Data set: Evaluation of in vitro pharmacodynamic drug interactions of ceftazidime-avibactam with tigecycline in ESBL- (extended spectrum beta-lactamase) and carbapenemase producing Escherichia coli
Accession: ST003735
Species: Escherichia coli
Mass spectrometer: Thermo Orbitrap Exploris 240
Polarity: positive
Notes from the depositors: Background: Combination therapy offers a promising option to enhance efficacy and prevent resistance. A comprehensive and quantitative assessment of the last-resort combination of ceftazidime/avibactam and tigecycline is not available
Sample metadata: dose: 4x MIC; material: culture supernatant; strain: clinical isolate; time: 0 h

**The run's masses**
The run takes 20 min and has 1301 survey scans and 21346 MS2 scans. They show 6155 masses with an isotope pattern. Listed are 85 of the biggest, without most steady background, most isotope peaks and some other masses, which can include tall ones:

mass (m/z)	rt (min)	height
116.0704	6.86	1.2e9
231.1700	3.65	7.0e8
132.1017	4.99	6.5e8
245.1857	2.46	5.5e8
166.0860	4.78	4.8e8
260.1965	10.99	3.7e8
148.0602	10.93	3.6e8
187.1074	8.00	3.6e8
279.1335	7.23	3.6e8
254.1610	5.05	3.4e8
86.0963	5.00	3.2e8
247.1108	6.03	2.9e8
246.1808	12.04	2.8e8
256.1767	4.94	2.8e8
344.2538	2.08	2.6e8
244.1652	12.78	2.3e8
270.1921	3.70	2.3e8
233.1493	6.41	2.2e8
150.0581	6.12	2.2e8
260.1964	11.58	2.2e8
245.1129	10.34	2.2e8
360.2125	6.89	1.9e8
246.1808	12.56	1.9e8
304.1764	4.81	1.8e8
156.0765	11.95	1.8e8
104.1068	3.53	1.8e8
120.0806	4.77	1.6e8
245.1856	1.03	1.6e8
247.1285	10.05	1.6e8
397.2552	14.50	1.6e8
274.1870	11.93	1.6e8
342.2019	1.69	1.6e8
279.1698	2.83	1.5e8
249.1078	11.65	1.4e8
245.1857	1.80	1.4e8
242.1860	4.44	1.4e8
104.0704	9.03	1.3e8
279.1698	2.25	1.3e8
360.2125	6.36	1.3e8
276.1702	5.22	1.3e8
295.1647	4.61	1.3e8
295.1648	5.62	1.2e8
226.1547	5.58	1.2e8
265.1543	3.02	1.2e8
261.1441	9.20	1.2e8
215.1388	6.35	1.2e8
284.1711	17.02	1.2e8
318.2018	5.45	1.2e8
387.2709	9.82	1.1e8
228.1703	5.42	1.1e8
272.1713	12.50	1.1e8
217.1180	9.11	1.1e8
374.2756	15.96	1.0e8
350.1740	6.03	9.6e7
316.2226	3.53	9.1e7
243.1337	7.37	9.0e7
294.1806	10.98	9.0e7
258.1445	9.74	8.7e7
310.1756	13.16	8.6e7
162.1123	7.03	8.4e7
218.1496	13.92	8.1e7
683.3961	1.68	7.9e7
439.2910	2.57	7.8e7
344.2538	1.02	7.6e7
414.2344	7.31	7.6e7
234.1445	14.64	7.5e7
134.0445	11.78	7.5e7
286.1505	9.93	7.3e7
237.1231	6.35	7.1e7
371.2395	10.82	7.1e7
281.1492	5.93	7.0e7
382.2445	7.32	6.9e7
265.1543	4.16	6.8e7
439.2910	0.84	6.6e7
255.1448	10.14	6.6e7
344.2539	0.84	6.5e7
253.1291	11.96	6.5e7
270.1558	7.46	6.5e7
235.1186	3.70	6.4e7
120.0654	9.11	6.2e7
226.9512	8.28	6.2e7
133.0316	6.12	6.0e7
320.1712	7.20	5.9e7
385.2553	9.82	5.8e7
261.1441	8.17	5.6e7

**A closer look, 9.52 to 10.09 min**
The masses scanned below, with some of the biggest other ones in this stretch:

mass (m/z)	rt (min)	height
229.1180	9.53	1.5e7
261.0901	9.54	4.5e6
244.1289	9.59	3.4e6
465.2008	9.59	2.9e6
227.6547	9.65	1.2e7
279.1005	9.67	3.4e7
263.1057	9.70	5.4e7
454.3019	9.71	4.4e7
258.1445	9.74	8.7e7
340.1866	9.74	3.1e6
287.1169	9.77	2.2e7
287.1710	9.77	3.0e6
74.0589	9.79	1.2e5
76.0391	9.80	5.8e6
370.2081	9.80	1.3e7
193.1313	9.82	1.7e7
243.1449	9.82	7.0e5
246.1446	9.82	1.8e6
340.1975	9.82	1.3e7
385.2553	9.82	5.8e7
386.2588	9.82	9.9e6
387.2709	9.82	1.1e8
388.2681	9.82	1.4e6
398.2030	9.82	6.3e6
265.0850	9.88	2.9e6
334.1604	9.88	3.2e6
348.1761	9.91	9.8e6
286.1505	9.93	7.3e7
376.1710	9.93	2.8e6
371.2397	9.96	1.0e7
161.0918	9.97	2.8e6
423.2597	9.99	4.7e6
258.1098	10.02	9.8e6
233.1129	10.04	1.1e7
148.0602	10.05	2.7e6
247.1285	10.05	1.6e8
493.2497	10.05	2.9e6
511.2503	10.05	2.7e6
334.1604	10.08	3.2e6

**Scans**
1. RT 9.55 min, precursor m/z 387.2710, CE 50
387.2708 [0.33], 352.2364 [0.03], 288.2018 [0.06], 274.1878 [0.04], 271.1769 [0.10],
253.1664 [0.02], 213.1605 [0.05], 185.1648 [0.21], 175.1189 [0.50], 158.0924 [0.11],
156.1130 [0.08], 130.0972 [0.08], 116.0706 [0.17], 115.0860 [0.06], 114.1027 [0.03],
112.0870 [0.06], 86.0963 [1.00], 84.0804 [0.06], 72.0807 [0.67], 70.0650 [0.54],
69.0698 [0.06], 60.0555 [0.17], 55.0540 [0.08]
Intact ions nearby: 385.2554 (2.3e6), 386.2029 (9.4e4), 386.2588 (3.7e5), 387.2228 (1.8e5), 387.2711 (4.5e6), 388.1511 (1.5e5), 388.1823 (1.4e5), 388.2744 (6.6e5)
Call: [M+H]+ of C17H34N6O4; a weak lead is VIR, CCC(C)C(NC(=O)C(N)C(C)C)C(=O)NC(CCCN=C(N)N)C(=O)O or something close to it. Likely class: Polypeptides.
Peak assignments:
  55.0540 C4H7+
  69.0698 C5H9+
  70.0650 C4H8N+
  72.0807 C4H10N+
  84.0804 C5H10N+
  86.0963 C5H12N+
  112.0870 C5H10N3+
  115.0860 C5H11N2O+
  116.0706 C5H10NO2+
  130.0972 C5H12N3O+
  156.1130 C7H14N3O+
  158.0924 C6H12N3O2+
  175.1189 C6H15N4O2+
  185.1648 C10H21N2O+
  271.1769 C12H23N4O3+
  288.2018 C12H26N5O3+
  387.2708 C17H35N6O4+ (precursor)
Ranked candidates for C17H34N6O4 [M+H]+:
  VIR, CCC(C)C(NC(=O)C(N)C(C)C)C(=O)NC(CCCN=C(N)N)C(=O)O 18%
  valylleucylarginine, CC(C)CC(NC(=O)C(N)C(C)C)C(=O)NC(CCCN=C(N)N)C(=O)O 10%
  other 72%

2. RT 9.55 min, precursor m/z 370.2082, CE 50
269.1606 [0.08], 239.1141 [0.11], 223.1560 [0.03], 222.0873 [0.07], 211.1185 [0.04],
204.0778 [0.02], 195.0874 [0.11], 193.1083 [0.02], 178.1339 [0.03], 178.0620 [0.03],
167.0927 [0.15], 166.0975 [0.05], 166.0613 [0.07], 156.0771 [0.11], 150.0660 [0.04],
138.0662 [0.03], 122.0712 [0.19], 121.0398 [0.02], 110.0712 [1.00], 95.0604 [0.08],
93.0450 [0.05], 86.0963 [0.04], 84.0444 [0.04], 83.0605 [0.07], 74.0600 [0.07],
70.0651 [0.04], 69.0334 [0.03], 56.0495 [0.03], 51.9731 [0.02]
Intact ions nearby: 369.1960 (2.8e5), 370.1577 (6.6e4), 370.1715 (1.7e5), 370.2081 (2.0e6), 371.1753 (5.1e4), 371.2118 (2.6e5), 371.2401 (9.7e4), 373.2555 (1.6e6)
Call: [M+H]+ of C16H27N5O5; a weak lead is CCC(C)C(NC(=O)C(Cc1cnc[nH]1)NC(=O)C(N)C(C)O)C(=O)O or something close to it.
Peak assignments:
  70.0651 C4H8N+
  74.0600 C3H8NO+
  83.0605 C4H7N2+
  93.0450 C5H5N2+
  95.0604 C5H7N2+
  110.0712 C5H8N3+
  122.0712 C6H8N3+
  150.0660 C7H8N3O+
  156.0771 C6H10N3O2+
  166.0613 C7H8N3O2+
  166.0975 C8H12N3O+
  167.0927 C7H11N4O+
  195.0874 C8H11N4O2+
  222.0873 C10H12N3O3+
  239.1141 C10H15N4O3+
  269.1606 C12H21N4O3+

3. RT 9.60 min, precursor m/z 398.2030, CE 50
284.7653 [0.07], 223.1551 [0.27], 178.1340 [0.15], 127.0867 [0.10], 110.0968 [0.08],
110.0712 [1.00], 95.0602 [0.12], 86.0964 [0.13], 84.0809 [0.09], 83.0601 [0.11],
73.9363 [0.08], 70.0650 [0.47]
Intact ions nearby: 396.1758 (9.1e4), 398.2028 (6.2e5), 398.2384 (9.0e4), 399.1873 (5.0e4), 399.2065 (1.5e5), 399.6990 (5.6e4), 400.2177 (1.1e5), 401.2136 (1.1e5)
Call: [M+H]+ of C17H27N5O6; a weak lead is CC(C)CC(NC(=O)C(N)Cc1cnc[nH]1)C(=O)NC(CCC(=O)O)C(=O)O or something close to it.
Peak assignments:
  70.0650 C4H8N+
  83.0601 C4H7N2+
  84.0809 C5H10N+
  86.0964 C5H12N+
  95.0602 C5H7N2+
  110.0712 C5H8N3+
  110.0968 C7H12N+
  127.0867 C6H11N2O+
  178.1340 C10H16N3+
  223.1551 C11H19N4O+

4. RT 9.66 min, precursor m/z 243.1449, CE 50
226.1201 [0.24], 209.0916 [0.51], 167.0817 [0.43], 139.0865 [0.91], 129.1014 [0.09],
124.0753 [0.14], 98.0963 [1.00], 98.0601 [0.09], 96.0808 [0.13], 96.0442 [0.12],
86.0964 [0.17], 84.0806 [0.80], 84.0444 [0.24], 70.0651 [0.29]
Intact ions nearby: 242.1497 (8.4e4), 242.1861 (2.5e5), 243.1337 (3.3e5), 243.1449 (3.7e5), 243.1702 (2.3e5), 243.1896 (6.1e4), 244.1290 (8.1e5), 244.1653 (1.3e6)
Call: Composition C10H19N4O3+; not identified further. Likely class: Carboxylic acids and derivatives.
Peak assignments:
  70.0651 C4H8N+
  84.0444 C4H6NO+
  84.0806 C5H10N+
  86.0964 C5H12N+
  96.0442 C5H6NO+
  96.0808 C6H10N+
  98.0601 C5H8NO+
  98.0963 C6H12N+
  124.0753 C7H10NO+
  129.1014 C6H13N2O+
  139.0865 C7H11N2O+
  167.0817 C8H11N2O2+
Ranked candidates for C10H18N4O3 [M+H]+:
  2-amino-N-(2-oxoazepan-3-yl)butanediamide, NC(=O)CC(N)C(=O)NC1CCCCNC1=O 20%
  other 80%

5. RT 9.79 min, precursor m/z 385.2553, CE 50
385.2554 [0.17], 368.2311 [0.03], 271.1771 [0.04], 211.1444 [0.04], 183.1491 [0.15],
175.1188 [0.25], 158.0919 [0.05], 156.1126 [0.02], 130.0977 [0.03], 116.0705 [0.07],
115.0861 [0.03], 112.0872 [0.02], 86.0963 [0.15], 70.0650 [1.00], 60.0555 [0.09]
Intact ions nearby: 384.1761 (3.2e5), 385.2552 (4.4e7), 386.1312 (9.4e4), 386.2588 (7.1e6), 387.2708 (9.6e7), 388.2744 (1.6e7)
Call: Likely formula C17H32N6O4 ([M+H]+, ion C17H33N6O4+).
Peak assignments:
  70.0650 C4H8N+
  86.0963 C5H12N+
  116.0705 C5H10NO2+
  158.0919 C6H12N3O2+
  175.1188 C6H15N4O2+
  183.1491 C10H19N2O+
  385.2554 C17H33N6O4+ (precursor)
Ranked candidates for C17H32N6O4 [M+H]+:
  prolylisoleucylarginine, CCC(C)C(NC(=O)C1CCCN1)C(=O)NC(CCCN=C(N)N)C(=O)O 34%
  Pro-Leu-Arg, CC(C)CC(NC(=O)C1CCCN1)C(=O)NC(CCCN=C(N)N)C(=O)O 5%
  other 61%

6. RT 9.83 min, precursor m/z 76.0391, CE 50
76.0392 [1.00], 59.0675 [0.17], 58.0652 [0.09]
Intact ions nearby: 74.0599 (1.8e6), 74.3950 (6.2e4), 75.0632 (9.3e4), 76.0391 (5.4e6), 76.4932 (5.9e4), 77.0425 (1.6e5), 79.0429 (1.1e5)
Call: Tentative composition C2H6NO2+.

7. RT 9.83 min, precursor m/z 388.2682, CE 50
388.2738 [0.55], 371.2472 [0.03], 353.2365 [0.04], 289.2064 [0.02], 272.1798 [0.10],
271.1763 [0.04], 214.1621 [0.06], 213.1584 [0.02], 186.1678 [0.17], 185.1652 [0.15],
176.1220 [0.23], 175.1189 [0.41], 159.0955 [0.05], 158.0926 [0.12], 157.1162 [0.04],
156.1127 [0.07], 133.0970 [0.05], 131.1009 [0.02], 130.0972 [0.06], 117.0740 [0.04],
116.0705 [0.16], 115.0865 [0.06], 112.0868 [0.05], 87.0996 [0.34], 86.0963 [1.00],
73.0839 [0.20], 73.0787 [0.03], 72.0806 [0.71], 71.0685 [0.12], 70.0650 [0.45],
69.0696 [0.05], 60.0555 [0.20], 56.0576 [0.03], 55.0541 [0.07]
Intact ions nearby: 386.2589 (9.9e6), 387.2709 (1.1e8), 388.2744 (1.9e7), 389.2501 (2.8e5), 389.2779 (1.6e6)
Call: Small ions: 158.0926 C6H12N3O2+, 156.1127 C7H14N3O+, 130.0972 C5H12N3O+, 116.0705 C5H10NO2+, 115.0865 C5H11N2O+, 86.0963 C5H12N+, 72.0806 C4H10N+, 70.0650 C4H8N+, 55.0541 C4H7+. Commonly read as 86.0963 (leucine or isoleucine immonium), 70.0650 (proline immonium), though other structures fit. No confident formula. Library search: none. The spectrum may be mixed.

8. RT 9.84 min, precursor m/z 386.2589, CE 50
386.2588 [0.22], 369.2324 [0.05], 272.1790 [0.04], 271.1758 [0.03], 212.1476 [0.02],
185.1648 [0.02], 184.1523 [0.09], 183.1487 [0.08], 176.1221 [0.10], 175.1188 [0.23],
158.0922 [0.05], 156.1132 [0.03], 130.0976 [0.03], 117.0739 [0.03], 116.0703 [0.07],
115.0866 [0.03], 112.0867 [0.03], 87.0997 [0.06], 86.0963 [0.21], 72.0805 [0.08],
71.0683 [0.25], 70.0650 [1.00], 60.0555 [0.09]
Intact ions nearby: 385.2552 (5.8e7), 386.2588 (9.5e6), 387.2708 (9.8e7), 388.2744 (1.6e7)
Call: Likely formula C17H32N6O4 ([M+H]+, ion C17H33N6O4+). Likely class: Polypeptides. What was isolated is the M+1 isotope of that ion.

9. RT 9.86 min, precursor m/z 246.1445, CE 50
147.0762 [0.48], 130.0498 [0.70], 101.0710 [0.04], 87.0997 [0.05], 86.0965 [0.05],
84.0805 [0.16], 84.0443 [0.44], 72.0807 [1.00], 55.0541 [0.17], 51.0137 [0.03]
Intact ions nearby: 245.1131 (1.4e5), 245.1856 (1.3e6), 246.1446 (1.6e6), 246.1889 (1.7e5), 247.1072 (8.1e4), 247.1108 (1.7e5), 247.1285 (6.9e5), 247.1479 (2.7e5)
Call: [M+H]+ of C10H19N3O4; a weak lead is H-Val-Gln-OH, CC(C)C(N)C(=O)NC(CCC(N)=O)C(=O)O or something close to it. Likely class: Carboxylic acids and derivatives.
Peak assignments:
  55.0541 C4H7+
  72.0807 C4H10N+
  84.0443 C4H6NO+
  84.0805 C5H10N+
  86.0965 C5H12N+
  101.0710 C4H9N2O+
  130.0498 C5H8NO3+
  147.0762 C5H11N2O3+

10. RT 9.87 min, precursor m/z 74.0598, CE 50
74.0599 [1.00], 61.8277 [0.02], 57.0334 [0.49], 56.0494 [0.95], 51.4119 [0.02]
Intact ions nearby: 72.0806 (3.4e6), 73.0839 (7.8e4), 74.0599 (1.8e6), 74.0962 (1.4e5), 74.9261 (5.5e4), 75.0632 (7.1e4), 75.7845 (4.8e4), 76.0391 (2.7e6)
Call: Likely formula C3H7NO ([M+H]+, ion C3H8NO+).
Peak assignments:
  56.0494 C3H6N+
  57.0334 C3H5O+
  74.0599 C3H8NO+ (precursor)
Ranked candidates for C3H7NO [M+H]+:
  Aminoacetone, CC(=O)CN 39%
  Propanamide, CCC(N)=O 9%
  2-aminoprop-2-en-1-ol, C=C(N)CO 3%
  other 49%

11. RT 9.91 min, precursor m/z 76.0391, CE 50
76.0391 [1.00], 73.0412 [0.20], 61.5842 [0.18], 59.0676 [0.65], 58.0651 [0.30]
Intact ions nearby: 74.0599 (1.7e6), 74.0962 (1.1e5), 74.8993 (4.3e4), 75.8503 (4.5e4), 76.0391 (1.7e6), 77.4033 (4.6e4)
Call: Tentative composition C2H6NO2+.

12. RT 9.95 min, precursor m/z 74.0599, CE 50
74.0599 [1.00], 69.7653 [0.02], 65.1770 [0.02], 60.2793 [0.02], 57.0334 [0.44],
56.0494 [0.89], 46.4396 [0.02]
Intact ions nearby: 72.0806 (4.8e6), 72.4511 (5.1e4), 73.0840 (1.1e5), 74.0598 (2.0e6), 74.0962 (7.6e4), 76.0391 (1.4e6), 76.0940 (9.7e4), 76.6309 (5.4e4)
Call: Likely formula C3H7NO ([M+H]+, ion C3H8NO+).
Peak assignments:
  56.0494 C3H6N+
  57.0334 C3H5O+
  74.0599 C3H8NO+ (precursor)
Ranked candidates for C3H7NO [M+H]+:
  Aminoacetone, CC(=O)CN 39%
  Propanamide, CCC(N)=O 9%
  2-aminoprop-2-en-1-ol, C=C(N)CO 3%
  other 49%

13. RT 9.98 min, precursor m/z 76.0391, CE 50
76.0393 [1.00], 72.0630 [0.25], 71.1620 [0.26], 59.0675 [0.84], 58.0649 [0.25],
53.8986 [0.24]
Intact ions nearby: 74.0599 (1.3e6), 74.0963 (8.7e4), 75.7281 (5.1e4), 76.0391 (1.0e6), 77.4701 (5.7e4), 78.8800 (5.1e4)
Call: Tentative composition C2H6NO2+. Much of the strong signal is not assigned to this ion.

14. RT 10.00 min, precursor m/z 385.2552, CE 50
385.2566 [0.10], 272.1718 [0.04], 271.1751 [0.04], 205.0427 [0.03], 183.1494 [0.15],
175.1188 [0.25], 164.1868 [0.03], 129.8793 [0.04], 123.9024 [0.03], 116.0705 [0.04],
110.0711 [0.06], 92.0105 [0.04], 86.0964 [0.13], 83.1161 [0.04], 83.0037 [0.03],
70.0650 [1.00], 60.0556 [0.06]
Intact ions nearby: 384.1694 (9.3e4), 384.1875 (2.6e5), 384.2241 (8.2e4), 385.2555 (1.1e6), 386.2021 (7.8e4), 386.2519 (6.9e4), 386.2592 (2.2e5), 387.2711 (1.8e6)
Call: Likely formula C17H32N6O4 ([M+H]+, ion C17H33N6O4+). Likely class: Polypeptides.
Peak assignments:
  70.0650 C4H8N+
  86.0964 C5H12N+
  110.0711 C5H8N3+
  116.0705 C5H10NO2+
  175.1188 C6H15N4O2+
  183.1494 C10H19N2O+
  385.2566 C17H33N6O4+ (precursor)
Ranked candidates for C17H32N6O4 [M+H]+:
  prolylisoleucylarginine, CCC(C)C(NC(=O)C1CCCN1)C(=O)NC(CCCN=C(N)N)C(=O)O 34%
  Pro-Leu-Arg, CC(C)CC(NC(=O)C1CCCN1)C(=O)NC(CCCN=C(N)N)C(=O)O 5%
  other 61%

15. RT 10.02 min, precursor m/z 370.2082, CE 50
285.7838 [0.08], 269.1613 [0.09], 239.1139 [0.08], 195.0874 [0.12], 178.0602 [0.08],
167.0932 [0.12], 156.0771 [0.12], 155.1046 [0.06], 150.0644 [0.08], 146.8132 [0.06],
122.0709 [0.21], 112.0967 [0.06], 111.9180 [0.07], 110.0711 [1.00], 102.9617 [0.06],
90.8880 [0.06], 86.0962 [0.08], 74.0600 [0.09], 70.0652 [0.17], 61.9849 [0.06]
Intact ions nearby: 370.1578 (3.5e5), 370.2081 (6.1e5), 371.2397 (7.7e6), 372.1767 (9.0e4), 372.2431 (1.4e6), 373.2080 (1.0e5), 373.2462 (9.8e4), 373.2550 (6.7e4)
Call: Likely formula C16H27N5O5 ([M+H]+, ion C16H28N5O5+).
Peak assignments:
  70.0652 C4H8N+
  74.0600 C3H8NO+
  86.0962 C5H12N+
  110.0711 C5H8N3+
  122.0709 C6H8N3+
  156.0771 C6H10N3O2+
  167.0932 C7H11N4O+
  178.0602 C8H8N3O2+
  195.0874 C8H11N4O2+
  239.1139 C10H15N4O3+
  269.1613 C12H21N4O3+

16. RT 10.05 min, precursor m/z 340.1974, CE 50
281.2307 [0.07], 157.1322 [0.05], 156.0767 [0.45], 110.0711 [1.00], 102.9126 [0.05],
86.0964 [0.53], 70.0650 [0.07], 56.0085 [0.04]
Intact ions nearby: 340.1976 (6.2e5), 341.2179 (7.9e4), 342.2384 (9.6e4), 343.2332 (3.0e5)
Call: Likely formula C15H25N5O4 ([M+H]+, ion C15H26N5O4+). Likely class: Polypeptides.
Peak assignments:
  70.0650 C4H8N+
  86.0964 C5H12N+
  110.0711 C5H8N3+
  156.0767 C6H10N3O2+
Ranked candidates for C15H25N5O4 [M+H]+:
  CCC(C)C(NC(=O)C(C)N)C(=O)NC(Cc1cnc[nH]1)C(=O)O 46%
  CC(C)CC(NC(=O)C(C)N)C(=O)NC(Cc1cnc[nH]1)C(=O)O 5%
  other 49%

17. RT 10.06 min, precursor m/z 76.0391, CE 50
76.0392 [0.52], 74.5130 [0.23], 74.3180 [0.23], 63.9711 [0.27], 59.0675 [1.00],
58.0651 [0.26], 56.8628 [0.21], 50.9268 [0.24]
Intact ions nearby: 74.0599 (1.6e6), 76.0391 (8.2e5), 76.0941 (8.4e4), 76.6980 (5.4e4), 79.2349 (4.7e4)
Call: Tentative composition C2H6NO2+. Much of the strong signal is not assigned to this ion.

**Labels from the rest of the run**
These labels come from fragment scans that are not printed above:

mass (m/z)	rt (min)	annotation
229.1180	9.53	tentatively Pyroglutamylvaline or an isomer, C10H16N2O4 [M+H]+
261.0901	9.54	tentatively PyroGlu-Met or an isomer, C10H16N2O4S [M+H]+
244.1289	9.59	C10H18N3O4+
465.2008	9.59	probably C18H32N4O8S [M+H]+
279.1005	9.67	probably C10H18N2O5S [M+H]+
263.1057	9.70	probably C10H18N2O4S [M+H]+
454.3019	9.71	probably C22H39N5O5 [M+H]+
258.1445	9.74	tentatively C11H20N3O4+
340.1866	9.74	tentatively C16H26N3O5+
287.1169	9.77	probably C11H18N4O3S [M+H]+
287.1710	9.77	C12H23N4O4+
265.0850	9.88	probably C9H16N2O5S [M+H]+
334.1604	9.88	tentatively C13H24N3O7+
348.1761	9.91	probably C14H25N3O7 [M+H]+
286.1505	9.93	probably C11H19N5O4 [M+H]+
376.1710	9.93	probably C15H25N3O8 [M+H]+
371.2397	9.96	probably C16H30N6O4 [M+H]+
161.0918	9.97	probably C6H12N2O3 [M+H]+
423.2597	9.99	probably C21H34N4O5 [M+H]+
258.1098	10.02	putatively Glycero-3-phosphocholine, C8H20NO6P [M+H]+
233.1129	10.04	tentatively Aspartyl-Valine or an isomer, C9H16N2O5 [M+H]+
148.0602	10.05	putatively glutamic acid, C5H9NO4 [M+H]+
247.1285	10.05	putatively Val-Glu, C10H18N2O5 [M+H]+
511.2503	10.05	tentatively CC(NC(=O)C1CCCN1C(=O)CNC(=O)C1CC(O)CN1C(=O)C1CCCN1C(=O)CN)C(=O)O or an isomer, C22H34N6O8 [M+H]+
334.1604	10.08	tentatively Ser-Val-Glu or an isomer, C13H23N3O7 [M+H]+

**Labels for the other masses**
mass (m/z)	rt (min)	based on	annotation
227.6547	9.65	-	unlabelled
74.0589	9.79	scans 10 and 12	probably C3H7NO [M+H]+
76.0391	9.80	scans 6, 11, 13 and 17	tentatively C2H6NO2+
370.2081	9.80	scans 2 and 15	tentatively CCC(C)C(NC(=O)C(Cc1cnc[nH]1)NC(=O)C(N)C(C)O)C(=O)O or an isomer, C16H27N5O5 [M+H]+
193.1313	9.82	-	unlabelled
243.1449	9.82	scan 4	C10H19N4O3+
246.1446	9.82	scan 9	tentatively H-Val-Gln-OH or an isomer, C10H19N3O4 [M+H]+
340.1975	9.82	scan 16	probably C15H25N5O4 [M+H]+
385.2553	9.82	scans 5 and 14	probably C17H32N6O4 [M+H]+
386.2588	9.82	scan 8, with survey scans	probably an isotope peak of 385.2553
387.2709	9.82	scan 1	tentatively VIR or an isomer, C17H34N6O4 [M+H]+
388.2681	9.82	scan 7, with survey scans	probably an isotope peak of 387.2709
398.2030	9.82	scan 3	tentatively CC(C)CC(NC(=O)C(N)Cc1cnc[nH]1)C(=O)NC(CCC(=O)O)C(=O)O or an isomer, C17H27N5O6 [M+H]+
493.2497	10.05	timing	probably [2M+H]+ of the molecule that gives 247.1285 (putatively Val-Glu)

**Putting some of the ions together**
- At 10.05 min, 2 masses probably come from one molecule, putatively Val-Glu (C10H18N2O5): 247.1285 [M+H]+ and 493.2497 [2M+H]+.